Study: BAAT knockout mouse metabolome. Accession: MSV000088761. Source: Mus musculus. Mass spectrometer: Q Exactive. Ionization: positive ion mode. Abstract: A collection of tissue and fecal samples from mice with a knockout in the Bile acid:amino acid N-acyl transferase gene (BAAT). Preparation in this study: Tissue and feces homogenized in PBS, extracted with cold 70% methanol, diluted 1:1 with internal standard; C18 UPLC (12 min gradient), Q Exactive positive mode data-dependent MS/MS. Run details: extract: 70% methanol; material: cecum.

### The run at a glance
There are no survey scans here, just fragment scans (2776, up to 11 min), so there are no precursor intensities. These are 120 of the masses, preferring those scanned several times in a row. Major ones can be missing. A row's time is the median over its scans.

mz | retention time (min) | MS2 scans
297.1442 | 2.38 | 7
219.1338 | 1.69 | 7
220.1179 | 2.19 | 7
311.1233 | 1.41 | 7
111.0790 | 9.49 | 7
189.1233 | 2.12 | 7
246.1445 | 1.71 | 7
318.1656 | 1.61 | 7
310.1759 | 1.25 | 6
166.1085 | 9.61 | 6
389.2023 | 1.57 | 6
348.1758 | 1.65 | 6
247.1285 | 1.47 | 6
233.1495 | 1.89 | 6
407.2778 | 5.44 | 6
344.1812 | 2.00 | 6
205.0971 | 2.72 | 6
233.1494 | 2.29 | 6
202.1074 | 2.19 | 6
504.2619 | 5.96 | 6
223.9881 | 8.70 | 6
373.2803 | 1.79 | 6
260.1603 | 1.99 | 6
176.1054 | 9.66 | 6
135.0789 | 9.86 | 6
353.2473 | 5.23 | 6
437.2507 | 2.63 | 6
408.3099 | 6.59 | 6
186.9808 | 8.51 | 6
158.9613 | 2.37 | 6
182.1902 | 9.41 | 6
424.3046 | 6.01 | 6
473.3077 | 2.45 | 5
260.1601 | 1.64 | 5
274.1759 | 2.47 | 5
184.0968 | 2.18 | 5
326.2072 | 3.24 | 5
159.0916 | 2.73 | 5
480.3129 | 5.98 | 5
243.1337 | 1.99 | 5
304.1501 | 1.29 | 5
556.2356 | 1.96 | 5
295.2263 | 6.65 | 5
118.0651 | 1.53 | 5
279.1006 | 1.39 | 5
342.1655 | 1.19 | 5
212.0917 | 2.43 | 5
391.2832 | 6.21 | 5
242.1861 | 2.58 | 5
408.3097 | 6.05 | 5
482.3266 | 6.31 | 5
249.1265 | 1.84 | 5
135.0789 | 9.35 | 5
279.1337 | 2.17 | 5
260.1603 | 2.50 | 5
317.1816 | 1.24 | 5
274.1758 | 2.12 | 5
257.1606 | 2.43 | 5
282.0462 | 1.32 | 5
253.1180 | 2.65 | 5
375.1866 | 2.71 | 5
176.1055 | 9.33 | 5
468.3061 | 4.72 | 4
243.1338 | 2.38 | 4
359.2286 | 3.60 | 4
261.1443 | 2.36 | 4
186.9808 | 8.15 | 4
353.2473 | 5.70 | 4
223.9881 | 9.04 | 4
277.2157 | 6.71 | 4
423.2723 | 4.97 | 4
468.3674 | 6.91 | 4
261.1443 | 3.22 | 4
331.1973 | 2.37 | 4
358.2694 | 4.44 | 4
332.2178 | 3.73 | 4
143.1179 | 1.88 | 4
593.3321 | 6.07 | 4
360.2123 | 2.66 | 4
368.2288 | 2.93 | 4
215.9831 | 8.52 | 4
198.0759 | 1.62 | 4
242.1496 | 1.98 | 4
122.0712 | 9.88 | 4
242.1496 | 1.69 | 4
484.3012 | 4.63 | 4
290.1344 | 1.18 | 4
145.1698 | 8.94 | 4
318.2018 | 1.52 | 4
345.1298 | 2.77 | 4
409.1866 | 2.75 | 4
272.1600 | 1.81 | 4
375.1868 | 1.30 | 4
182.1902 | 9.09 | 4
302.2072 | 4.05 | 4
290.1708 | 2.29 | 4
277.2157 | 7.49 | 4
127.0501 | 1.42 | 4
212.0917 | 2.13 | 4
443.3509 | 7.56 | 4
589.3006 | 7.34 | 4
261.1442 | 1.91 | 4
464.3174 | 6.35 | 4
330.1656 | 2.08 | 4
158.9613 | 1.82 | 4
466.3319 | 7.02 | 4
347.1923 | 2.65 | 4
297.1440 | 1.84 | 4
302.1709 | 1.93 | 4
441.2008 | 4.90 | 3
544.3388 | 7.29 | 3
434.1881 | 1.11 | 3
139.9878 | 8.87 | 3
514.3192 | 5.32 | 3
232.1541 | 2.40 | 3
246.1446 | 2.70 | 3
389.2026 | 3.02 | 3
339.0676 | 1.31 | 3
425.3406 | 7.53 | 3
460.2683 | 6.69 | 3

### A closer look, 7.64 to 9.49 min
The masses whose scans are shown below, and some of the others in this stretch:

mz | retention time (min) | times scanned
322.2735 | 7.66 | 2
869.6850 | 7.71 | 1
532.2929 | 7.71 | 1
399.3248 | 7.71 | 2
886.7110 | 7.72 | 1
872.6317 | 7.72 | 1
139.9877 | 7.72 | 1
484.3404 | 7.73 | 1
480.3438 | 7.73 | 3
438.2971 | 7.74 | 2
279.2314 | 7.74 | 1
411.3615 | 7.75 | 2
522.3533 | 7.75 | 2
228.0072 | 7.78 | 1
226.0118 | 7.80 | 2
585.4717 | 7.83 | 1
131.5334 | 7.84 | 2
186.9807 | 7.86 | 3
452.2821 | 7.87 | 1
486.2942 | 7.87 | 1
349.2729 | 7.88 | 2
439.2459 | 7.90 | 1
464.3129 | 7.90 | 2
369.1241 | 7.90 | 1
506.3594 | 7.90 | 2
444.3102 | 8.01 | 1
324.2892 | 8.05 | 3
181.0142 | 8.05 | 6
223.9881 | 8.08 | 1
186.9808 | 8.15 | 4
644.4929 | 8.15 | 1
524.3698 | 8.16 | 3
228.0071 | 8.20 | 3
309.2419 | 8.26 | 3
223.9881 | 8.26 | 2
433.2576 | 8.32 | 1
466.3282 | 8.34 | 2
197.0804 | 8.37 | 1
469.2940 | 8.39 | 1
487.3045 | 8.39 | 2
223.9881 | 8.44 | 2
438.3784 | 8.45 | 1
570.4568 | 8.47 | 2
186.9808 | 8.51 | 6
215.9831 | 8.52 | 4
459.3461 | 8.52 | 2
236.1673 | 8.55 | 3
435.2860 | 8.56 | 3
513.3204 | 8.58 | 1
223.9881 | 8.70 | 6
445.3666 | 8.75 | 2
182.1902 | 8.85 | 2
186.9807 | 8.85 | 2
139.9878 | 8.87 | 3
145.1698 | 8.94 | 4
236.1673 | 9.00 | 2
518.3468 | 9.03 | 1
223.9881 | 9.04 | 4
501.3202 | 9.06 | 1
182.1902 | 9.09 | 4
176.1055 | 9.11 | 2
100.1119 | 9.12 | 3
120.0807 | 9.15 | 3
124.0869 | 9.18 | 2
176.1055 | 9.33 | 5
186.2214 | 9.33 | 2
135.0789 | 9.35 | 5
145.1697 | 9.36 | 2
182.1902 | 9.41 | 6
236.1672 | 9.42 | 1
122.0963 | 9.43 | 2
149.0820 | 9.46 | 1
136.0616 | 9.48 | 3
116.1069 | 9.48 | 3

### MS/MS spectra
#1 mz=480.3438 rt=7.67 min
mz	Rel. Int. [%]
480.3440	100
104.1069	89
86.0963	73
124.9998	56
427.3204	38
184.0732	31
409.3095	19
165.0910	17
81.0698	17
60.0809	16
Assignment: Assigned product ions: 184.0732 C5H15NO4P+, 165.0910 C10H13O2+, 124.9998 C2H6O4P+, 104.1069 C5H14NO+, 86.0963 C5H12N+, 81.0698 C6H9+. Likely formula C24H50NO6P ([M+H]+, ion C24H51NO6P+). Class: Glycerophospholipids.

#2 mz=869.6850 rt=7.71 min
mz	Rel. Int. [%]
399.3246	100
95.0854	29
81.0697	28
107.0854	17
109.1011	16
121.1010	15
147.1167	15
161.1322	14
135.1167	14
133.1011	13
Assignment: Ion formula probably C54H93O8+. Class: Steroids and steroid derivatives.

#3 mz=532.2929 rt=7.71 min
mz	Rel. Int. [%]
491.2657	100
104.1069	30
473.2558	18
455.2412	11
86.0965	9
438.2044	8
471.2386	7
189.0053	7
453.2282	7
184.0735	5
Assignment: By mass alone: 104.1069 C5H14NO+, 86.0965 C5H12N+.

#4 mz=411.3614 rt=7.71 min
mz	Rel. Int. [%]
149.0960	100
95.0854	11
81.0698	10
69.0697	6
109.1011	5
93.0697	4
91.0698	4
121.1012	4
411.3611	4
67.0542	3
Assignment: Likely formula C29H46O ([M+H]+, ion C29H47O+). Class: Prenol lipids.
Ranked candidates for C29H46O [M+H]+: CC(C)=CCCC(C)CCCC(C)=CCCC1(C)CCc2cc(C)c(C)c(C)c2O1: 0.13 | CC(C)=CCCC(C)=CCCC(C)CCCC1(C)CCc2c(C)cc(C)c(C)c2O1 (in silico): 0.07 | none of these: 0.80

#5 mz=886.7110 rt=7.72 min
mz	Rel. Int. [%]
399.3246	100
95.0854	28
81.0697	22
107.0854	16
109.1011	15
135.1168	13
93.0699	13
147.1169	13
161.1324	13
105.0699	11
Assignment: Likely formula C27H46O4 ([2M+NH4]+, ion C54H96NO8+). Class: Steroids and steroid derivatives. This ion alone may not settle the call.

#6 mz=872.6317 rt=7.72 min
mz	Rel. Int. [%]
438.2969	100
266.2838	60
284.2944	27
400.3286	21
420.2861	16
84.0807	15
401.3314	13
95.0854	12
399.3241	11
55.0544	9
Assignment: By mass alone: 95.0854 C7H11+, 84.0807 C5H10N+, 55.0544 C4H7+.

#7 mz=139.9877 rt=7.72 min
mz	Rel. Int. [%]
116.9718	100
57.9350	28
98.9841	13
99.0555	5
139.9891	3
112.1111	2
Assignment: Reads as inorganic or metal-containing ion. A better scan would help confirm this.

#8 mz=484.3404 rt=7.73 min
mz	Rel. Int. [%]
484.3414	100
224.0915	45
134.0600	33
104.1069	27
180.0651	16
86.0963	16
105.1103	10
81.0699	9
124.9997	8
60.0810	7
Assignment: Likely formula C23H50NO7P ([M+H]+, ion C23H51NO7P+). A better scan would help confirm this.

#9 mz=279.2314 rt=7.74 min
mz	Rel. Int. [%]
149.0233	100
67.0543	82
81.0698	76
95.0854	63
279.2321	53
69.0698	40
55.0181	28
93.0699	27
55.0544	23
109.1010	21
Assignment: Assigned ions: 81.0698 C6H9+, 67.0543 C5H7+. Composition C18H31O2+; not identified further. Class: Fatty Acyls.

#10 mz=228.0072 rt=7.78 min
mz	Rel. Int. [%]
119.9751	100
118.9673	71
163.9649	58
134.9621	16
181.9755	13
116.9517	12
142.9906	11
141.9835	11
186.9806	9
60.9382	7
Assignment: Reads as inorganic or metal-containing ion.

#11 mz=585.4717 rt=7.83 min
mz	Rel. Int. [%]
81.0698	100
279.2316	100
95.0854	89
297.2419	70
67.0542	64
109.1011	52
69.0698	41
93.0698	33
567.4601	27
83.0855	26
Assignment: Mass differences fit H2O to 567.4601. Ion formula probably C34H65O7+.

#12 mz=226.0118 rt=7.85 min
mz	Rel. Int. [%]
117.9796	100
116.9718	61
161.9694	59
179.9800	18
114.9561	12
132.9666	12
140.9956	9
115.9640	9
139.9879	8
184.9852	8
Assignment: Reads as inorganic or metal-containing ion.

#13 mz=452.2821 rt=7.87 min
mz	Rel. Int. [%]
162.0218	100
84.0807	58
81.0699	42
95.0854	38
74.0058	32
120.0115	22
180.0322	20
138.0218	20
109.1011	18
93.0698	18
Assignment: Assigned product ions: 162.0218 C5H8NO3S+, 95.0854 C7H11+, 84.0807 C5H10N+, 81.0699 C6H9+. [M+H]+ of C25H41NO4S; best candidate, uncertain: CC(=O)NC(CS(=O)CC=C(C)CCC=C(C)CCC=C(C)CCC=C(C)C)C(=O)O.
Ranked candidates for C25H41NO4S [M+H]+: CC(=O)NC(CS(=O)CC=C(C)CCC=C(C)CCC=C(C)CCC=C(C)C)C(=O)O: 0.51 | none of these: 0.49

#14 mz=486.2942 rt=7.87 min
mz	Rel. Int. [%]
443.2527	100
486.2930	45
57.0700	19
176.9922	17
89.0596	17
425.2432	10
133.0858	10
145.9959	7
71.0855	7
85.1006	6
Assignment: Likely the lipid LPE O-18:2 (C23H46NO6P, [M+Na]+).

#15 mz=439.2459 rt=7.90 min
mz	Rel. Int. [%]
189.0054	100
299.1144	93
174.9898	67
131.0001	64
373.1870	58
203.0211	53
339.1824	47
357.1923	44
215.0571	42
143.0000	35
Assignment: Ion formula probably C20H40O8P+. A better scan would help confirm this. Some main peaks are unassigned, so the spectrum may be mixed.

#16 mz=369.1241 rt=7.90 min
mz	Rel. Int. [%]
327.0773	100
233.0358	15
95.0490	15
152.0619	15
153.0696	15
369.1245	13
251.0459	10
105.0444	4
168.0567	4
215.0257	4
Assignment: Mass differences fit C3H6 to 327.0773. Fragments: 327.0773 C18H16O4P+, 233.0358 C12H10O3P+, 95.0490 C6H7O+. [M+H]+ of C21H21O4P; a weak lead is diphenyl (4-propan-2-ylphenyl) phosphate, CC(C)c1ccc(OP(=O)(Oc2ccccc2)Oc2ccccc2)cc1 or something close to it. Class: Organic phosphoric acids and derivatives.

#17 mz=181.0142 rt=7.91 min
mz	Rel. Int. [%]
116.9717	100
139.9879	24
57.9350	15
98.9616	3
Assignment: Reads as inorganic or metal-containing ion.

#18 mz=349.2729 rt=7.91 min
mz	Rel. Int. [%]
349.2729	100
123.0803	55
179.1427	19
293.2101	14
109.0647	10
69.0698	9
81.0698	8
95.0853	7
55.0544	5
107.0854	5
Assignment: Mass differences fit C4H8 to 293.2101. Fragment formulas: 179.1427 C12H19O+, 123.0803 C8H11O+. [M+H]+ of C22H36O3; a weak lead is 12,15-Epoxy-13,14-dimethyleicosa-10,12,14-trienoic acid, CCCCCc1oc(C=CCCCCCCCCC(=O)O)c(C)c1C or something close to it.

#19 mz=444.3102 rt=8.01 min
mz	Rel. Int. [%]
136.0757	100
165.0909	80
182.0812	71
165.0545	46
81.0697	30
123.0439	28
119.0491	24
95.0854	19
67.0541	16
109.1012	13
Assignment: Marker ions: 136.0757 tyrosine immonium. Lipid FA 18:2 amide of tyrosine (C27H41NO4, [M+H]+), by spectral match. Compound class: N-acyl amide.

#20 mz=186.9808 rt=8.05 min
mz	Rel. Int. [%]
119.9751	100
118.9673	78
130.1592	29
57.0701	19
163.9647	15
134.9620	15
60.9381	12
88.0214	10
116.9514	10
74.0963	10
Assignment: Reads as inorganic or metal-containing ion.

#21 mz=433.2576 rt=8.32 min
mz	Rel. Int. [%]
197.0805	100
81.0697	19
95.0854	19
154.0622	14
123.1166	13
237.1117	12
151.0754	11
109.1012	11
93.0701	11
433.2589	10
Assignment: Fragment formulas: 197.0805 C10H13O4+, 123.1166 C9H15+, 95.0854 C7H11+, 81.0697 C6H9+. Ion formula probably C25H37O6+. Class: Prenol lipids.

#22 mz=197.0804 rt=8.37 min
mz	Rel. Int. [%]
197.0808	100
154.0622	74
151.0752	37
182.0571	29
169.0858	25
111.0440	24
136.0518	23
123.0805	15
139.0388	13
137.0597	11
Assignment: Composition C10H13O4+; not identified further.

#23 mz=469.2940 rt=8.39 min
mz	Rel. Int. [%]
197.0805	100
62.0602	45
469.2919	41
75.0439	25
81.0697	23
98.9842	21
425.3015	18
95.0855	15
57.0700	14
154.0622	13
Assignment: Ion formula probably C29H41O5+.

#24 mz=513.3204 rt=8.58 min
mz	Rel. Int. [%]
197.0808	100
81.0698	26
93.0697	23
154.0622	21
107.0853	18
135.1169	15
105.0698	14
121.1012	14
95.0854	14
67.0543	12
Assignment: Assigned ions: 197.0808 C10H13O4+, 93.0697 C7H9+, 81.0698 C6H9+. Ion formula probably C31H45O6+.

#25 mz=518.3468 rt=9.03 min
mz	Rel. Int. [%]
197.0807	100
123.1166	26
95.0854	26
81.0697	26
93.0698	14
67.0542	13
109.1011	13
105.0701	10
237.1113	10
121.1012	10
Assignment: Likely formula C30H44O6 ([M+NH4]+, ion C30H48NO6+).

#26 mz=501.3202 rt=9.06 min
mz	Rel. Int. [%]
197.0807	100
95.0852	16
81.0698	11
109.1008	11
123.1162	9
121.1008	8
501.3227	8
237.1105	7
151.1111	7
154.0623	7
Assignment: Appears at about the same time as scan 25, and the two masses fit one molecule, C30H44O6, as [M+NH4]+ there and [M+H]+ here. The ion is then C30H45O6+.

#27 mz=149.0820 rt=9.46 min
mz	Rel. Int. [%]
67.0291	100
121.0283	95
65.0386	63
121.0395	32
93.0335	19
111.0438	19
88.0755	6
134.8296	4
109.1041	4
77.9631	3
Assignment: Composition C7H9N4+; not identified further.

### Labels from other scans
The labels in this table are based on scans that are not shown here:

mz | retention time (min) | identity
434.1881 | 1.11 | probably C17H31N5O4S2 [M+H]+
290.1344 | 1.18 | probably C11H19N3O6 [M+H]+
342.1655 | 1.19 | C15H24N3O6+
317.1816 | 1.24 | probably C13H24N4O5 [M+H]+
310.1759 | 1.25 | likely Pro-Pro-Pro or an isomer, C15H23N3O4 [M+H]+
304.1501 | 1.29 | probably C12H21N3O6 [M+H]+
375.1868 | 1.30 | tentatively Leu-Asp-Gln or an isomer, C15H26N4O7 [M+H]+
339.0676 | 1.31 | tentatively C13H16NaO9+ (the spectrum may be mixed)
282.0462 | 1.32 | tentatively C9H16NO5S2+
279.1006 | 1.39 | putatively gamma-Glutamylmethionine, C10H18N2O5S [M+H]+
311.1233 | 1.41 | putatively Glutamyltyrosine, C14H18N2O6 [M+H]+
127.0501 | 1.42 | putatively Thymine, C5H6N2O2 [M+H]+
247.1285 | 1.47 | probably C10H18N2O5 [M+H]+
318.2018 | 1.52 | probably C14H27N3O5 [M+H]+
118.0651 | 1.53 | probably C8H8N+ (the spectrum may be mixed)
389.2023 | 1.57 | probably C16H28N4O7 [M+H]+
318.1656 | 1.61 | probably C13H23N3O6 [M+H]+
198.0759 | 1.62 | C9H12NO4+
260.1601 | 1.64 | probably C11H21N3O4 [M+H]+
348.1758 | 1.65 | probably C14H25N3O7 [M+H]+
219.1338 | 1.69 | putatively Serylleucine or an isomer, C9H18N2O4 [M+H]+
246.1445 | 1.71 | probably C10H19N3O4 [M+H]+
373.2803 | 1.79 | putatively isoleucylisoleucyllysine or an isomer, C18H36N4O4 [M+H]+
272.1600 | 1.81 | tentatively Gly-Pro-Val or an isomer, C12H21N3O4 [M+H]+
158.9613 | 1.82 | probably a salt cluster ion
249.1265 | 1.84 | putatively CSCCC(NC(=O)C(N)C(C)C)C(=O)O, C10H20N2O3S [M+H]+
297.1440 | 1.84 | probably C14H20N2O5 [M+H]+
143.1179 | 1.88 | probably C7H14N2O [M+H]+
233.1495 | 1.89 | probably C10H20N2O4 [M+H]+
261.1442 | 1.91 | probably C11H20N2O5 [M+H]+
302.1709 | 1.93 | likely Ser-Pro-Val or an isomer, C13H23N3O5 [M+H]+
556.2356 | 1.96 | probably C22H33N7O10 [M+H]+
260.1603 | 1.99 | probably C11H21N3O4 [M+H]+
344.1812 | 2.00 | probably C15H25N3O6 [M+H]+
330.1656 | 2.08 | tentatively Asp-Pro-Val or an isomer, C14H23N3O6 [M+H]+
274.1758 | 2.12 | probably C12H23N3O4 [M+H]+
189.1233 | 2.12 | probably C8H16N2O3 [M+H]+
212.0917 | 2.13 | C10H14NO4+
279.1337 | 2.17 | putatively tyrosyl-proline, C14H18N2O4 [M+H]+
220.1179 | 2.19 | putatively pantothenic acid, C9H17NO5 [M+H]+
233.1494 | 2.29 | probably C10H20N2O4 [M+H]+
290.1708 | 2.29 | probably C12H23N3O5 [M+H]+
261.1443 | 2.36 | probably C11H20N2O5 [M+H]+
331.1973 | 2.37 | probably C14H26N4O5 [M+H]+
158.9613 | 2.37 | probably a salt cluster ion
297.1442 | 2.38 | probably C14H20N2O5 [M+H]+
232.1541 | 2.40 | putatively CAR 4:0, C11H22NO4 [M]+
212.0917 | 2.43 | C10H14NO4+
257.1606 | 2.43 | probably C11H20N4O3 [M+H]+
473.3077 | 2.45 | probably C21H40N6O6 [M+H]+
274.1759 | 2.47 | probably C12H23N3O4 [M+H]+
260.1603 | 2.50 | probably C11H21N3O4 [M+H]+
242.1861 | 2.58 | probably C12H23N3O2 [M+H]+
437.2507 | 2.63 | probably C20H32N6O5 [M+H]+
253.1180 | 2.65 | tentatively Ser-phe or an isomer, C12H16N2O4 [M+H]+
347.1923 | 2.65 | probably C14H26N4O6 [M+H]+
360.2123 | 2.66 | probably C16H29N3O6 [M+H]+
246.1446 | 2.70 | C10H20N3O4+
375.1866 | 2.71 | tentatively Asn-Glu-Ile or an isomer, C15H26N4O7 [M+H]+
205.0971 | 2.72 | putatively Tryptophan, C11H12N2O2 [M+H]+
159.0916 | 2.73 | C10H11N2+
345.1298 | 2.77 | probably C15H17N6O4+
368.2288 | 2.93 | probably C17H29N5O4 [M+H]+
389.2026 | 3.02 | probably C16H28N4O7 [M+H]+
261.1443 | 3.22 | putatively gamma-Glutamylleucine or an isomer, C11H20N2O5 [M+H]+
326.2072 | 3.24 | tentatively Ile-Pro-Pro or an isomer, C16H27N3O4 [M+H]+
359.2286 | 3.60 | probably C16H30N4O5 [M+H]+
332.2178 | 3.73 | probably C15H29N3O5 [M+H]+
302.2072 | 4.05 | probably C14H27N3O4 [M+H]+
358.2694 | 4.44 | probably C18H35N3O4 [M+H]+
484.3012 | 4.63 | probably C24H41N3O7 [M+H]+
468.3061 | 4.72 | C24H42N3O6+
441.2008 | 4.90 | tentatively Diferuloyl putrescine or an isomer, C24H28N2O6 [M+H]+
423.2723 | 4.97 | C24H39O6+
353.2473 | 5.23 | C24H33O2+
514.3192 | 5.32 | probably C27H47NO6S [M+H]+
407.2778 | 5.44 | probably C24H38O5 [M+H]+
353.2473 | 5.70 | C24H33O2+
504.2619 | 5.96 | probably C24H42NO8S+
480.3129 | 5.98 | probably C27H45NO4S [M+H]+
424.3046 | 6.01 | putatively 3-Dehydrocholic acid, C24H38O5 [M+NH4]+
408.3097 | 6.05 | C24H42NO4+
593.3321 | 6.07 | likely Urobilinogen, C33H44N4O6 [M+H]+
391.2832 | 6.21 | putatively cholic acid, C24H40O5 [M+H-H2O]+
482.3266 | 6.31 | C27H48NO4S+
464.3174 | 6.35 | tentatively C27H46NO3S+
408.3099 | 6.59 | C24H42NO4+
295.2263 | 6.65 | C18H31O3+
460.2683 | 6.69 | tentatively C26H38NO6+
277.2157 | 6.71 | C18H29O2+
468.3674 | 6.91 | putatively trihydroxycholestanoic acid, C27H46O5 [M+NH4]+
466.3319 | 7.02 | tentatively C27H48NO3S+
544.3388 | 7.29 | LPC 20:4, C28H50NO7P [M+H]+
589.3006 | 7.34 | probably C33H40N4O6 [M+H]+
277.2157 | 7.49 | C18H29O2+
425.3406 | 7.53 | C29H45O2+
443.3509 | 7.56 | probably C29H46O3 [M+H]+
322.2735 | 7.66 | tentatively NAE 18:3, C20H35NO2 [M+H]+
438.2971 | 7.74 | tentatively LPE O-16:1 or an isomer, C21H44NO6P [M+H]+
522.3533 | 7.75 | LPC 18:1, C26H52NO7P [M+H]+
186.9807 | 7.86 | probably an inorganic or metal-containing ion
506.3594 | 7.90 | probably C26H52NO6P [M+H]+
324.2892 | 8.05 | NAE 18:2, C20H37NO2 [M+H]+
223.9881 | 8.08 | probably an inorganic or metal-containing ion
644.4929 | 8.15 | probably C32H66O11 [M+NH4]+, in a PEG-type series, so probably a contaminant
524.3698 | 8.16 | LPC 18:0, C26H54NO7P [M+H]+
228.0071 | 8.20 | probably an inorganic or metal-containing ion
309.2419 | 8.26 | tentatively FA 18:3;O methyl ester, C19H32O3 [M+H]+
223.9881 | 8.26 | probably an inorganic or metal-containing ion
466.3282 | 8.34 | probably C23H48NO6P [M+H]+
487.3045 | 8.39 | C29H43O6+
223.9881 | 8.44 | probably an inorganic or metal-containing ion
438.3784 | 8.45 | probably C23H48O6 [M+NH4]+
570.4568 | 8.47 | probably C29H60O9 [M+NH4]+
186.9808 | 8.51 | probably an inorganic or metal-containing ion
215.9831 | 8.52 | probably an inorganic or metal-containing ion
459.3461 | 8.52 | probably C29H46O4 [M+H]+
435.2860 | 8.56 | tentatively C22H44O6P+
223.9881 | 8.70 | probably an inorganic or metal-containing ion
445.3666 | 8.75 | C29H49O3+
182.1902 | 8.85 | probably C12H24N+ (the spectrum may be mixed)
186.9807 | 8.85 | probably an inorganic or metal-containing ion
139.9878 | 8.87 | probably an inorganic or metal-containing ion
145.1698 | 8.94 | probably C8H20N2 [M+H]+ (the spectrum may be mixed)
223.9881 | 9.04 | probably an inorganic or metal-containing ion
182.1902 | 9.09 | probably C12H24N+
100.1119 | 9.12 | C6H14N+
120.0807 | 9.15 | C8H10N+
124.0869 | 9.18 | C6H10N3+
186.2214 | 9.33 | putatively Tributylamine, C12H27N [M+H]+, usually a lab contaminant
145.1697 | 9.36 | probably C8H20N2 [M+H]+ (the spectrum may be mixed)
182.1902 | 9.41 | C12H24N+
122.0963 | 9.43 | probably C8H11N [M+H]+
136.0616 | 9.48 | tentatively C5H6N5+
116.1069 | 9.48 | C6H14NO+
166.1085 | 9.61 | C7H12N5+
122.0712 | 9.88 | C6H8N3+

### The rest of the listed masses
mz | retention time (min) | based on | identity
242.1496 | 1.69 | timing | probably [M+H-H2O]+ of the molecule that gives 260.1601 (C11H21N3O4)
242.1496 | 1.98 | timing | probably [M+H-H2O]+ of the molecule that gives 260.1603 (C11H21N3O4)
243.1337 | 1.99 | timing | probably [M+H-NH3]+ of the molecule that gives 260.1603 (C11H21N3O4)
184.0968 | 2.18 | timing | probably [M+H-2H2O]+ of the molecule that gives 220.1179 (putatively pantothenic acid)
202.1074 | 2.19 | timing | probably [M+H-H2O]+ of the molecule that gives 220.1179 (putatively pantothenic acid)
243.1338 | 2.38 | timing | probably [M+H-H2O]+ of the molecule that gives 261.1443 (C11H20N2O5)
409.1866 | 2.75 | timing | probably [2M+H]+ of the molecule that gives 205.0971 (putatively Tryptophan)
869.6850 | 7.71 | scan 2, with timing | probably [2M+H]+ of the molecule that gives 886.7110 (C27H46O4)
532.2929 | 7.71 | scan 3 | unassigned
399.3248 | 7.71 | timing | probably [M+H-2H2O]+ of the molecule that gives 886.7110 (C27H46O4)
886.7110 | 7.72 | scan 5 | probably C27H46O4 [2M+NH4]+
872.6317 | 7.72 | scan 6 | unassigned
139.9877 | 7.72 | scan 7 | probably an inorganic or metal-containing ion
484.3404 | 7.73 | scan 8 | probably C23H50NO7P [M+H]+
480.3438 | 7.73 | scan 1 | probably C24H50NO6P [M+H]+
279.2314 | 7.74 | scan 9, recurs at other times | C18H31O2+ (perhaps background, or a peak's tail)
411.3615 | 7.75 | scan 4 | probably C29H46O [M+H]+
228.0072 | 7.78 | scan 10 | probably an inorganic or metal-containing ion
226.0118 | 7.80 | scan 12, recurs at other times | probably an inorganic or metal-containing ion (perhaps background, or a peak's tail)
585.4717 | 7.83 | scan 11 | tentatively C34H65O7+
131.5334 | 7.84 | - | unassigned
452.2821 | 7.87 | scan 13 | tentatively CC(=O)NC(CS(=O)CC=C(C)CCC=C(C)CCC=C(C)CCC=C(C)C)C(=O)O, C25H41NO4S [M+H]+
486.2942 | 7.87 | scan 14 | likely LPE O-18:2, C23H46NO6P [M+Na]+
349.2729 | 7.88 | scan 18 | tentatively 12,15-Epoxy-13,14-dimethyleicosa-10,12,14-trienoic acid or an isomer, C22H36O3 [M+H]+
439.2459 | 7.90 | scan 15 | tentatively C20H40O8P+ (the spectrum may be mixed)
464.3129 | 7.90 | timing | probably [M+H]+ of the molecule that gives 486.2942 (likely LPE O-18:2)
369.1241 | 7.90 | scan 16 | tentatively diphenyl (4-propan-2-ylphenyl) phosphate or an isomer, C21H21O4P [M+H]+, usually a lab contaminant
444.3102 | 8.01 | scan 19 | putatively FA 18:2 amide of tyrosine, C27H41NO4 [M+H]+
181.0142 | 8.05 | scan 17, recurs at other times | probably an inorganic or metal-containing ion (perhaps background, or a peak's tail)
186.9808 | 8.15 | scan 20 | probably an inorganic or metal-containing ion
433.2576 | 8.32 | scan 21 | tentatively C25H37O6+
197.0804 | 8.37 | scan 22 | C10H13O4+
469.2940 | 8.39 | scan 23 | tentatively C29H41O5+
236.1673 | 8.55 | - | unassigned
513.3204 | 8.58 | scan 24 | tentatively C31H45O6+
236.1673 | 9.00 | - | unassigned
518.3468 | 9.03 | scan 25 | probably C30H44O6 [M+NH4]+
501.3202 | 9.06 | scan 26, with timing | probably [M+H]+ of the molecule that gives 518.3468 (C30H44O6)
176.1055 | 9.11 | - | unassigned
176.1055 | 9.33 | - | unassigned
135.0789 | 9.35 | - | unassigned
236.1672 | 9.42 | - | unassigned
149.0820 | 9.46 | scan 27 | probably C7H9N4+
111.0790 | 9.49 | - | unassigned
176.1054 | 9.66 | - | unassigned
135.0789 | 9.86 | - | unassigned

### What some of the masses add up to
- At 1.64 min, 2 masses probably come from one molecule, C11H21N3O4: 260.1601 [M+H]+ and 242.1496 [M+H-H2O]+.
- At 1.99 min, 3 masses probably come from one molecule, C11H21N3O4: 260.1603 [M+H]+, 242.1496 [M+H-H2O]+ and 243.1337 [M+H-NH3]+.
- At 2.19 min, 3 masses probably come from one molecule, putatively pantothenic acid (C9H17NO5): 220.1179 [M+H]+, 202.1074 [M+H-H2O]+ and 184.0968 [M+H-2H2O]+.
- At 2.36 min, 2 masses probably come from one molecule, C11H20N2O5: 261.1443 [M+H]+ and 243.1338 [M+H-H2O]+.
- At 2.72 min, 2 masses probably come from one molecule, putatively Tryptophan (C11H12N2O2): 205.0971 [M+H]+ and 409.1866 [2M+H]+.
- At 7.72 min, 3 masses probably come from one molecule, C27H46O4: 886.7110 [2M+NH4]+, 399.3248 [M+H-2H2O]+ and 869.6850 [2M+H]+.
- At 7.87 min, 2 masses probably come from one molecule, likely LPE O-18:2 (C23H46NO6P): 486.2942 [M+Na]+ and 464.3129 [M+H]+.
- At 9.03 min, 2 masses probably come from one molecule, C30H44O6: 518.3468 [M+NH4]+ and 501.3202 [M+H]+.